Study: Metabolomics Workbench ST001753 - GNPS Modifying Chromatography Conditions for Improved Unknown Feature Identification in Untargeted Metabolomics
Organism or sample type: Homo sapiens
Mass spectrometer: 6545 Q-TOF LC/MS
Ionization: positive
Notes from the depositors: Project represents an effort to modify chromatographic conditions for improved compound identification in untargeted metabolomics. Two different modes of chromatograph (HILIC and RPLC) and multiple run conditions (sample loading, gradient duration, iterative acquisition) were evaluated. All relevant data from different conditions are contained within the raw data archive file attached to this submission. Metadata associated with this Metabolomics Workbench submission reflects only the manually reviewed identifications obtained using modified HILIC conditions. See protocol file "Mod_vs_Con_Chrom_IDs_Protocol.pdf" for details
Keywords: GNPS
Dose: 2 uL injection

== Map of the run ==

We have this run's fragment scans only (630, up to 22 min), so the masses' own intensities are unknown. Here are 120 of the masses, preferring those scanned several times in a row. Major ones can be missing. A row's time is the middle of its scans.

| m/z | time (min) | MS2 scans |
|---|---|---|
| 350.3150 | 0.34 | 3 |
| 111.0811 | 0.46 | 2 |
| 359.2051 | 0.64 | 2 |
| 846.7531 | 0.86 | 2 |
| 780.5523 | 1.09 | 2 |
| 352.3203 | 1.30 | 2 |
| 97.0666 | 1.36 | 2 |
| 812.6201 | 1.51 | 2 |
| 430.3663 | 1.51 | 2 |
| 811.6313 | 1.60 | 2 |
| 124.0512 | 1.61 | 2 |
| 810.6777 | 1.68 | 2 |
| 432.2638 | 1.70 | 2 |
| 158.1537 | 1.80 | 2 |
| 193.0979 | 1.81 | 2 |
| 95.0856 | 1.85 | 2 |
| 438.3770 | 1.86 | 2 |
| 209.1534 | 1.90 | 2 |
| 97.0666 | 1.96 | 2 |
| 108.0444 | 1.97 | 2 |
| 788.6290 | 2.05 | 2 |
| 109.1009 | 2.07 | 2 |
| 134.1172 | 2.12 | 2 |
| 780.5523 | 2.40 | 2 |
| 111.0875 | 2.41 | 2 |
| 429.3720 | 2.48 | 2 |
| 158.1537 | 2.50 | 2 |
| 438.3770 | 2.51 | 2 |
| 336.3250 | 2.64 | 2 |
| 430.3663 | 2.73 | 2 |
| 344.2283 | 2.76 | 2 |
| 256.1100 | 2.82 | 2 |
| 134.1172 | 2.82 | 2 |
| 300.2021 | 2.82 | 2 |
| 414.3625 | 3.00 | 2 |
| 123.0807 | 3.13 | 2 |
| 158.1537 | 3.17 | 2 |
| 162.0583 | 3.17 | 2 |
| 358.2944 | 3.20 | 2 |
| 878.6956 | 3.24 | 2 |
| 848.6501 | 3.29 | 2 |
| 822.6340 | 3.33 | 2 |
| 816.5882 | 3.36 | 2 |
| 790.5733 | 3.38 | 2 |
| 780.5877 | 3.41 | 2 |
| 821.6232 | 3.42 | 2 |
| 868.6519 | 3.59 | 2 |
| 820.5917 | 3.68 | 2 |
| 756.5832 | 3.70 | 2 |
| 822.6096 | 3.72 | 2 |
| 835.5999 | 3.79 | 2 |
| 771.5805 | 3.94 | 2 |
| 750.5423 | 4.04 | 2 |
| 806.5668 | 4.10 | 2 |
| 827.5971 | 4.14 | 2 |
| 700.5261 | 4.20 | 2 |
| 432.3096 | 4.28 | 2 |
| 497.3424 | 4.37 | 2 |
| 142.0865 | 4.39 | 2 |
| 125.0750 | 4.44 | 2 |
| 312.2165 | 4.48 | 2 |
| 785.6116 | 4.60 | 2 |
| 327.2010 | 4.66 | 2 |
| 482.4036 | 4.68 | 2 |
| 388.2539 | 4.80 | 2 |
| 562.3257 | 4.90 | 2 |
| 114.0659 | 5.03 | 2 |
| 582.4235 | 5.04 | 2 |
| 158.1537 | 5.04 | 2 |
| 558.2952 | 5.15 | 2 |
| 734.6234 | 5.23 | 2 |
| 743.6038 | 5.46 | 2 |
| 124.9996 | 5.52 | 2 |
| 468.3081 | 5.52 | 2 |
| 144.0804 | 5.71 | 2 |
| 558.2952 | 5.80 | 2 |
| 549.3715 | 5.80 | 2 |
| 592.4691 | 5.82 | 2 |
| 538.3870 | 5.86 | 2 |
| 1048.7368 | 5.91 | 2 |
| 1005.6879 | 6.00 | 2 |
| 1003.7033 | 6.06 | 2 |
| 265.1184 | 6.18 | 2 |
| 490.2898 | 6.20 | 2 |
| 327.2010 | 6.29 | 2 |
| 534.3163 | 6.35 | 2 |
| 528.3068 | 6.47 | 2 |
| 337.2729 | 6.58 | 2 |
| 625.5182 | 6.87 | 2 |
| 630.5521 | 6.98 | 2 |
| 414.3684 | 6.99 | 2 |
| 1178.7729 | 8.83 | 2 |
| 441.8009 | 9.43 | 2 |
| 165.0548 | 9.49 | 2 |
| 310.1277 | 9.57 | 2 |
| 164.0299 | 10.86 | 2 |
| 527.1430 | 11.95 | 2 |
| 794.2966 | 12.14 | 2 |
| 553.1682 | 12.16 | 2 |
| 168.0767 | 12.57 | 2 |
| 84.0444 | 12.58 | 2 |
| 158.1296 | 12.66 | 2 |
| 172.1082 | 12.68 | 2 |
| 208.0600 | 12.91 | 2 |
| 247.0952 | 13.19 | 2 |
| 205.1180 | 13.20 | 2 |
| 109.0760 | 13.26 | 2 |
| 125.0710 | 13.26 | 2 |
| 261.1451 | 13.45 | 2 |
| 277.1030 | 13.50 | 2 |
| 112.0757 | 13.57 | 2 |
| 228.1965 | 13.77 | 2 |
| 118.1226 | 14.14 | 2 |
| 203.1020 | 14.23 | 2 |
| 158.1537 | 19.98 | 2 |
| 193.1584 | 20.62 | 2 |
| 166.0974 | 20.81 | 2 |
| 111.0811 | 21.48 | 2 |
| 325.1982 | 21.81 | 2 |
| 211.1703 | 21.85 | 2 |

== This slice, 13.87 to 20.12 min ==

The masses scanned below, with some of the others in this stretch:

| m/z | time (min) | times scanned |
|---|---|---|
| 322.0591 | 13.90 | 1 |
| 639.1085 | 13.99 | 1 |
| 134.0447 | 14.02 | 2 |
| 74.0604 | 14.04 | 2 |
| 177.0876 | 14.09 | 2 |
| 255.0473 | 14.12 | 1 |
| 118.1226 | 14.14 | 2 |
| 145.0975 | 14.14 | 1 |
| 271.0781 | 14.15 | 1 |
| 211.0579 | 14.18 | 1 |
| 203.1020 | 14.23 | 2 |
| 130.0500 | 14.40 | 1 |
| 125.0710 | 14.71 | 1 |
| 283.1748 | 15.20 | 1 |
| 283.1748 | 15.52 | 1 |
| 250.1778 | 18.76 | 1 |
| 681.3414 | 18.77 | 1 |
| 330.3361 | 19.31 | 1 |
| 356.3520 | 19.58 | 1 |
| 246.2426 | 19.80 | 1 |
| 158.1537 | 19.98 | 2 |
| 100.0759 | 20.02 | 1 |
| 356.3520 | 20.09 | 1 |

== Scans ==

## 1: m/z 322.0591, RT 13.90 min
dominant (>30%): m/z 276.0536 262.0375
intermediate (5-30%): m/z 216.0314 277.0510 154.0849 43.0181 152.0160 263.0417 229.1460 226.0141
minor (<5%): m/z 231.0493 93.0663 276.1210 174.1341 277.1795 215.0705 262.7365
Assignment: Ranked ion formulas (unconfirmed): C14H13ClN3O4+ 0.29. Precursor loses CH2O2 to 276.0536, C2H4O2 to 262.0375. Fragments with one fitting formula: 43.0181 C2H3O+.

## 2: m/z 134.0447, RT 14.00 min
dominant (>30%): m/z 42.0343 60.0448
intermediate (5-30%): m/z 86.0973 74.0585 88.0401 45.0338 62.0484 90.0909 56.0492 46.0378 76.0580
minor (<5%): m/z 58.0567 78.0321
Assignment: [M+H]+ of C4H7NO4, probably Iminodiacetic acid, O=C(O)CNCC(=O)O. Class: Carboxylic acids and derivatives.
Possible structures for C4H7NO4 [M+H]+ (probability): Iminodiacetic acid, O=C(O)CNCC(=O)O (0.74); other (0.26)
Peak formulas, by exact mass: 42.0343 C2H4N+ (C2H4O4 lost); 45.0338 C2H5O+ (C2H3NO3 lost); 56.0492 C3H6N+ (CH2O4 lost); 60.0448 C2H6NO+ (C2H2O3 lost); 88.0401 C3H6NO2+ (CH2O2 lost)

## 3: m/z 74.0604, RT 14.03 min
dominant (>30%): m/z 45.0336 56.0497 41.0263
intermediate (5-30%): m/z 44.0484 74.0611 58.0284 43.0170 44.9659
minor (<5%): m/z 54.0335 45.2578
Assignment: Likely formula C3H7NO ([M+H]+, ion C3H8NO+).
Peak formulas, by exact mass: 43.0170 C2H3O+ (CH5N lost); 44.0484 C2H6N+ (CH2O lost); 45.0336 C2H5O+ (CH3N lost); 56.0497 C3H6N+ (H2O lost); 58.0284 C2H4NO+ (CH4 lost); 74.0611 C3H8NO+ precursor

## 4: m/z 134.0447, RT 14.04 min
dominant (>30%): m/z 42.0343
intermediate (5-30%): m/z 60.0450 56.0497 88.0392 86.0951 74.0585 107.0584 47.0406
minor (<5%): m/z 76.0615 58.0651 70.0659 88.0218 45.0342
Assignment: [M+H]+ of C4H7NO4, probably Iminodiacetic acid, O=C(O)CNCC(=O)O.
Possible structures for C4H7NO4 [M+H]+ (probability): Iminodiacetic acid, O=C(O)CNCC(=O)O (0.74); other (0.26)
Peak formulas, by exact mass: 42.0343 C2H4N+ (C2H4O4 lost); 56.0497 C3H6N+ (CH2O4 lost); 60.0450 C2H6NO+ (C2H2O3 lost); 88.0392 C3H6NO2+ (CH2O2 lost)

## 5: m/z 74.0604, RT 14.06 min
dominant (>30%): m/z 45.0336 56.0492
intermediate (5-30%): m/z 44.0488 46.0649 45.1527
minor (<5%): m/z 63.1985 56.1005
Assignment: Likely formula C3H7NO ([M+H]+, ion C3H8NO+).
Peak formulas, by exact mass: 44.0488 C2H6N+ (CH2O lost); 45.0336 C2H5O+ (CH3N lost); 46.0649 C2H8N+ (CO lost); 56.0492 C3H6N+ (H2O lost)

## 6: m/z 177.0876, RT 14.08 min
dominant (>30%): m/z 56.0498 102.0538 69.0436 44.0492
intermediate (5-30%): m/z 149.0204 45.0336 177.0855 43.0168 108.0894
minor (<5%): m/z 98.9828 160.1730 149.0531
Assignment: Likely formula C6H12N2O4 ([M+H]+, ion C6H13N2O4+).
Possible structures for C6H12N2O4 [M+H]+ (probability): Ethylenediaminediacetic acid, O=C(O)CNCCNCC(=O)O (0.34); other (0.66)
Peak formulas, by exact mass: 43.0168 C2H3O+; 44.0492 C2H6N+; 45.0336 C2H5O+; 56.0498 C3H6N+; 69.0436 C3H5N2+; 102.0538 C4H8NO2+ (C2H5NO2 lost); 177.0855 C6H13N2O4+ precursor

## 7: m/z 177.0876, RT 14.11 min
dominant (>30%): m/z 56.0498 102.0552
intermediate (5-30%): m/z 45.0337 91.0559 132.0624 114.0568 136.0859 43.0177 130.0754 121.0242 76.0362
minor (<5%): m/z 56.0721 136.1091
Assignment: Likely formula C6H12N2O4 ([M+H]+, ion C6H13N2O4+).
Possible structures for C6H12N2O4 [M+H]+ (probability): Ethylenediaminediacetic acid, O=C(O)CNCCNCC(=O)O (0.23); other (0.77)
Peak formulas, by exact mass: 43.0177 C2H3O+; 45.0337 C2H5O+; 56.0498 C3H6N+; 102.0552 C4H8NO2+ (C2H5NO2 lost); 121.0242 C2H5N2O4+ (C4H8 lost)

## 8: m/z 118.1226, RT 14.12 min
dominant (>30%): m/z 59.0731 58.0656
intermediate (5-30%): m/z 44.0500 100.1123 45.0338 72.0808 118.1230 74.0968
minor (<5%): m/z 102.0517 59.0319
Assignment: [M+H]+ of C6H15NO, probably N,N-Diethylethanolamine, CCN(CC)CCO. Class: Organonitrogen compounds.
Possible structures for C6H15NO [M+H]+ (probability): N,N-Diethylethanolamine, CCN(CC)CCO (0.80); other (0.20)
Peak formulas, by exact mass: 44.0500 C2H6N+ (C4H10O lost); 45.0338 C2H5O+ (C4H11N lost); 58.0656 C3H8N+ (C3H8O lost); 72.0808 C4H10N+ (C2H6O lost); 74.0968 C4H12N+ (C2H4O lost); 100.1123 C6H14N+ (H2O lost); 118.1230 C6H16NO+ precursor

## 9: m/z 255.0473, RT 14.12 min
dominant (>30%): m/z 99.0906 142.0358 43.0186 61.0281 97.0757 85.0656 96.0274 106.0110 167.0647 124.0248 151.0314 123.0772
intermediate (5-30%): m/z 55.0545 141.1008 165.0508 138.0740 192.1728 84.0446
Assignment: Fragments with one fitting formula: 85.0656 C5H9O+, 84.0446 C4H6NO+, 61.0281 C2H5O2+, 55.0545 C4H7+, 43.0186 C2H3O+. Often a marker: 84.0446 (glutamate or glutamine fragment); isomers are possible.

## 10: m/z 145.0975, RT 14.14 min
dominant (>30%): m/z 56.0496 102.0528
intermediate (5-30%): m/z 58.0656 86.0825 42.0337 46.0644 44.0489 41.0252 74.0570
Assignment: Likely formula C6H12N2O2 ([M+H]+, ion C6H13N2O2+).
Peak formulas, by exact mass: 42.0337 C2H4N+; 44.0489 C2H6N+; 46.0644 C2H8N+ (C4H5NO2 lost); 56.0496 C3H6N+ (C3H7NO2 lost); 58.0656 C3H8N+ (C3H5NO2 lost)

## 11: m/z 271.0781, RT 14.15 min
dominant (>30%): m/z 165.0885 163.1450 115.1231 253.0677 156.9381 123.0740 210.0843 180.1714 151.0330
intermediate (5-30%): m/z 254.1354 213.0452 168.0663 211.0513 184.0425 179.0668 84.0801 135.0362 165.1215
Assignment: Precursor loses H2O to 253.0677. Fragments with one fitting formula: 84.0801 C5H10N+. Often a marker: 84.0801 (lysine or pipecolate immonium); isomers are possible.

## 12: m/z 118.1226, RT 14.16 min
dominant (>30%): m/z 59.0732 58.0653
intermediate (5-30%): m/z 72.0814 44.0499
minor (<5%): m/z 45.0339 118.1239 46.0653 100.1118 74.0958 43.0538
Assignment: [M+H]+ of C6H15NO, probably N,N-Diethylethanolamine, CCN(CC)CCO.
Possible structures for C6H15NO [M+H]+ (probability): N,N-Diethylethanolamine, CCN(CC)CCO (0.79); other (0.21)
Peak formulas, by exact mass: 44.0499 C2H6N+ (C4H10O lost); 58.0653 C3H8N+ (C3H8O lost); 72.0814 C4H10N+ (C2H6O lost); 118.1239 C6H16NO+ precursor

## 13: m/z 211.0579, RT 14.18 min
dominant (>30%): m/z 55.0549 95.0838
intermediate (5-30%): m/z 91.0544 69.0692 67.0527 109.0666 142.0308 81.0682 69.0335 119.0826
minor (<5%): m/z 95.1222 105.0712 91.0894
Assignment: Ion formula probably C8H12NaO5+.
Peak formulas, by exact mass: 55.0549 C4H7+; 69.0335 C4H5O+; 69.0692 C5H9+; 91.0544 C7H7+

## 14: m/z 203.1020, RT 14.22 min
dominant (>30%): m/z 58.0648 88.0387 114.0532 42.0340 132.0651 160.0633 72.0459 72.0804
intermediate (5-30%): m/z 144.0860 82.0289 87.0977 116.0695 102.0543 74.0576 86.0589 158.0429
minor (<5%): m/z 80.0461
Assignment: Ion formula probably C8H15N2O4+.
Possible structures for C8H14N2O4 [M+H]+ (probability): H-Ala-Hyp-OH, CC(N)C(=O)N1CC(O)CC1C(=O)O (0.15); 1,7-dioxa-4,10-diazacyclododecane-3,11-dione, O=C1COCC(=O)NCCOCCN1 (0.04); other (0.81)
Peak formulas, by exact mass: 42.0340 C2H4N+; 58.0648 C3H8N+; 72.0804 C4H10N+; 82.0289 C4H4NO+; 86.0589 C4H8NO+; 88.0387 C3H6NO2+; 102.0543 C4H8NO2+; 116.0695 C5H10NO2+ (C3H5NO2 lost); 132.0651 C5H10NO3+ (C3H5NO lost)

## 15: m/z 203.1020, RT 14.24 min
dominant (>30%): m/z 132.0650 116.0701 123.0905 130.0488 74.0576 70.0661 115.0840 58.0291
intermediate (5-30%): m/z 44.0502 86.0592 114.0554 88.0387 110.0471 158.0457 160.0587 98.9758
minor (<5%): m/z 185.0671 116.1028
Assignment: Ion formula probably C8H15N2O4+.
Possible structures for C8H14N2O4 [M+H]+ (probability): H-Ala-Hyp-OH, CC(N)C(=O)N1CC(O)CC1C(=O)O (0.13); Ser-Pro, NC(CO)C(=O)N1CCCC1C(=O)O (0.03); other (0.84)
Peak formulas, by exact mass: 44.0502 C2H6N+; 58.0291 C2H4NO+; 70.0661 C4H8N+; 86.0592 C4H8NO+; 88.0387 C3H6NO2+; 110.0471 C5H6N2O+•; 114.0554 C5H8NO2+ (C3H7NO2 lost); 116.0701 C5H10NO2+ (C3H5NO2 lost); 123.0905 C7H11N2+ (CH4O4 lost); 130.0488 C5H8NO3+ (C3H7NO lost); 132.0650 C5H10NO3+ (C3H5NO lost); 158.0457 C6H8NO4+ (C2H7N lost)

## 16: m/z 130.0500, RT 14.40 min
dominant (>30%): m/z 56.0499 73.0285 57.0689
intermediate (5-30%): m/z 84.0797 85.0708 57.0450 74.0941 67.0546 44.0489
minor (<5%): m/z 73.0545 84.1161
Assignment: Composition C5H8NO3+; not identified further.
Possible structures for C5H7NO3 [M+H]+ (probability): Pyroglutamic acid, O=C1CCC(C(=O)O)N1 (0.18); 1-formylazetidine-2-carboxylic acid, O=CN1CCC1C(=O)O (0.11); other (0.71)
Peak formulas, by exact mass: 44.0489 C2H6N+ (C3H2O3 lost); 56.0499 C3H6N+ (C2H2O3 lost); 73.0285 C3H5O2+ (C2H3NO lost)

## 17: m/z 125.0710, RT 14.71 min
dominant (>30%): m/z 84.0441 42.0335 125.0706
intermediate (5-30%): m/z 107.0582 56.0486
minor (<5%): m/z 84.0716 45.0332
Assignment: Ion formula probably C6H9N2O+. This spectrum alone may not be enough to confirm it.
Peak formulas, by exact mass: 42.0335 C2H4N+ (C4H5NO lost); 56.0486 C3H6N+ (C3H3NO lost); 84.0441 C4H6NO+ (C2H3N lost); 125.0706 C6H9N2O+ precursor

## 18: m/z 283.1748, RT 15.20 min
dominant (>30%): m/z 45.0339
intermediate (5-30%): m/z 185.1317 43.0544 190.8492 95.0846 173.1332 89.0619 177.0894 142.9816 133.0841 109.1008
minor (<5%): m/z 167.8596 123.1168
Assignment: [M+H]+ of C12H26O7; best candidate, uncertain: Hexaethylene glycol, OCCOCCOCCOCCOCCOCCO. This spectrum alone may not be enough to confirm it.
Possible structures for C12H26O7 [M+H]+ (probability): Hexaethylene glycol, OCCOCCOCCOCCOCCOCCO (0.58); other (0.42)
Peak formulas, by exact mass: 43.0544 C3H7+; 45.0339 C2H5O+; 95.0846 C7H11+; 109.1008 C8H13+

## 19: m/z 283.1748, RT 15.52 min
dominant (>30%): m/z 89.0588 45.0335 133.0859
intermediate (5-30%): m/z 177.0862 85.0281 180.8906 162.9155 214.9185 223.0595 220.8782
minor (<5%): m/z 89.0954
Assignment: Hexaethylene glycol, OCCOCCOCCOCCOCCOCCO or a close isomer (C12H26O7, [M+H]+).
Possible structures for C12H26O7 [M+H]+ (probability): Hexaethylene glycol, OCCOCCOCCOCCOCCOCCO (0.47); other (0.53)
Peak formulas, by exact mass: 45.0335 C2H5O+; 85.0281 C4H5O2+; 89.0588 C4H9O2+; 133.0859 C6H13O3+

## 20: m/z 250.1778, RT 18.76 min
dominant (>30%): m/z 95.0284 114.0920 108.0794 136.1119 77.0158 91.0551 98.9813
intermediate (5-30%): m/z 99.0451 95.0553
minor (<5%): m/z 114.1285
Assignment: Composition C13H25NNaO2+; not identified further. This ion alone may not settle the call.
Peak formulas, by exact mass: 91.0551 C7H7+; 99.0451 C5H7O2+; 108.0794 C5H11NNa+; 114.0920 C6H12NO+; 114.1285 C7H16N+; 136.1119 C9H14N+

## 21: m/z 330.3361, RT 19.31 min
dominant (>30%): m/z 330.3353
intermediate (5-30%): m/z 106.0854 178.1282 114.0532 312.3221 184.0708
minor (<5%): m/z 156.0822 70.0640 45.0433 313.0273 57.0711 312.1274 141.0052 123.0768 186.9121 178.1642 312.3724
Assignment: Fragments with one fitting formula: 106.0854 C4H12NO2+, 70.0640 C4H8N+. Often a marker: 70.0640 (proline immonium); isomers are possible.

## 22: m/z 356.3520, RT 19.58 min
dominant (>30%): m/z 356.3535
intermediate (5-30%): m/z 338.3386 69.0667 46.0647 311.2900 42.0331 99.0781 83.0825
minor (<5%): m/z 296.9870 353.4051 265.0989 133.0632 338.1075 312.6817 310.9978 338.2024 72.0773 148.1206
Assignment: Likely formula C22H45NO2 ([M+H]+, ion C22H46NO2+).

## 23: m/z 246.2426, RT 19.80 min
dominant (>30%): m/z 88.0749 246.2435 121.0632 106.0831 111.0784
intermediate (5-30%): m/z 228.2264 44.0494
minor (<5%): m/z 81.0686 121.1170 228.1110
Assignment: Ion formula probably C14H32NO2+. This spectrum alone may not be enough to confirm it.

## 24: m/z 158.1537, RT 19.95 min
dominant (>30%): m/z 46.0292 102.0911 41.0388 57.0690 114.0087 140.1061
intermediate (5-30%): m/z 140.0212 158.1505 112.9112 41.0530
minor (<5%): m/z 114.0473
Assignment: Likely formula C9H19NO ([M+H]+, ion C9H20NO+).
Peak formulas, by exact mass: 41.0388 C3H5+; 46.0292 CH4NO+; 57.0690 C4H9+; 102.0911 C5H12NO+ (C4H8 lost)

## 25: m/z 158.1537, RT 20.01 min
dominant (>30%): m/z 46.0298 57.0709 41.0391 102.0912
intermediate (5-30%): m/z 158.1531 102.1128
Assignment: Likely formula C9H19NO ([M+H]+, ion C9H20NO+). Class: Carboxylic acids and derivatives.
Peak formulas, by exact mass: 41.0391 C3H5+; 46.0298 CH4NO+; 57.0709 C4H9+; 102.0912 C5H12NO+ (C4H8 lost); 158.1531 C9H20NO+ precursor

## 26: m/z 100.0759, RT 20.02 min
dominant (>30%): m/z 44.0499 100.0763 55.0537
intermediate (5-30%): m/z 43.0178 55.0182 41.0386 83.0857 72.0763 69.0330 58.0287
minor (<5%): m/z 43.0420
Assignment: Likely formula C5H9NO ([M+H]+, ion C5H10NO+).
Peak formulas, by exact mass: 41.0386 C3H5+ (C2H5NO lost); 43.0178 C2H3O+ (C3H7N lost); 44.0499 C2H6N+ (C3H4O lost); 55.0182 C3H3O+ (C2H7N lost); 55.0537 C4H7+ (CH3NO lost); 58.0287 C2H4NO+ (C3H6 lost); 69.0330 C4H5O+ (CH5N lost); 100.0763 C5H10NO+ precursor

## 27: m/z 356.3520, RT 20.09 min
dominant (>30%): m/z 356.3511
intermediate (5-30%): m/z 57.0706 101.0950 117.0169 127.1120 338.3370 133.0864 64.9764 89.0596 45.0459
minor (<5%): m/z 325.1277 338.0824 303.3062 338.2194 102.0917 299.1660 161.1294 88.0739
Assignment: Composition C22H46NO2+; not identified further.

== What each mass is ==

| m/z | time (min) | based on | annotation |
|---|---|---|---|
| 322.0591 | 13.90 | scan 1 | unlabelled |
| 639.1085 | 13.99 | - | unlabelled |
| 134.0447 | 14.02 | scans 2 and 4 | likely Iminodiacetic acid, C4H7NO4 [M+H]+ |
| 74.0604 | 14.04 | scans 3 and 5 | probably C3H7NO [M+H]+ |
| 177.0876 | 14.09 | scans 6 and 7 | probably C6H12N2O4 [M+H]+ |
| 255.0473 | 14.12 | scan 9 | unlabelled |
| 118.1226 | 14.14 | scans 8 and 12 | likely N,N-Diethylethanolamine, C6H15NO [M+H]+, usually a lab contaminant |
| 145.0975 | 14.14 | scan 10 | probably C6H12N2O2 [M+H]+ |
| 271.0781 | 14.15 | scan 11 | unlabelled |
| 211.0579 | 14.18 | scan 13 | tentatively C8H12NaO5+ |
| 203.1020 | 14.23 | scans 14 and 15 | tentatively C8H15N2O4+ |
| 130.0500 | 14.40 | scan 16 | C5H8NO3+ |
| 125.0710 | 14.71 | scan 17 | tentatively C6H9N2O+ |
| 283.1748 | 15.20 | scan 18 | tentatively Hexaethylene glycol, C12H26O7 [M+H]+, usually a lab contaminant |
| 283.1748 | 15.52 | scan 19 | Hexaethylene glycol or an isomer, C12H26O7 [M+H]+, usually a lab contaminant |
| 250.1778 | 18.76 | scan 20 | probably C13H25NNaO2+ |
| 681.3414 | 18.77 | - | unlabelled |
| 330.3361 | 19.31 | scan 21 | unlabelled |
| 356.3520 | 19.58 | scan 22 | probably C22H45NO2 [M+H]+ |
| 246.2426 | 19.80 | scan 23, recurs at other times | tentatively C14H32NO2+ (perhaps background, or a peak's tail) |
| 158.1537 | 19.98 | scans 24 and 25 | probably C9H19NO [M+H]+ |
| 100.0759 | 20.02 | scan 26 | probably C5H9NO [M+H]+ |
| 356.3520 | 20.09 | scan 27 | probably C22H46NO2+ |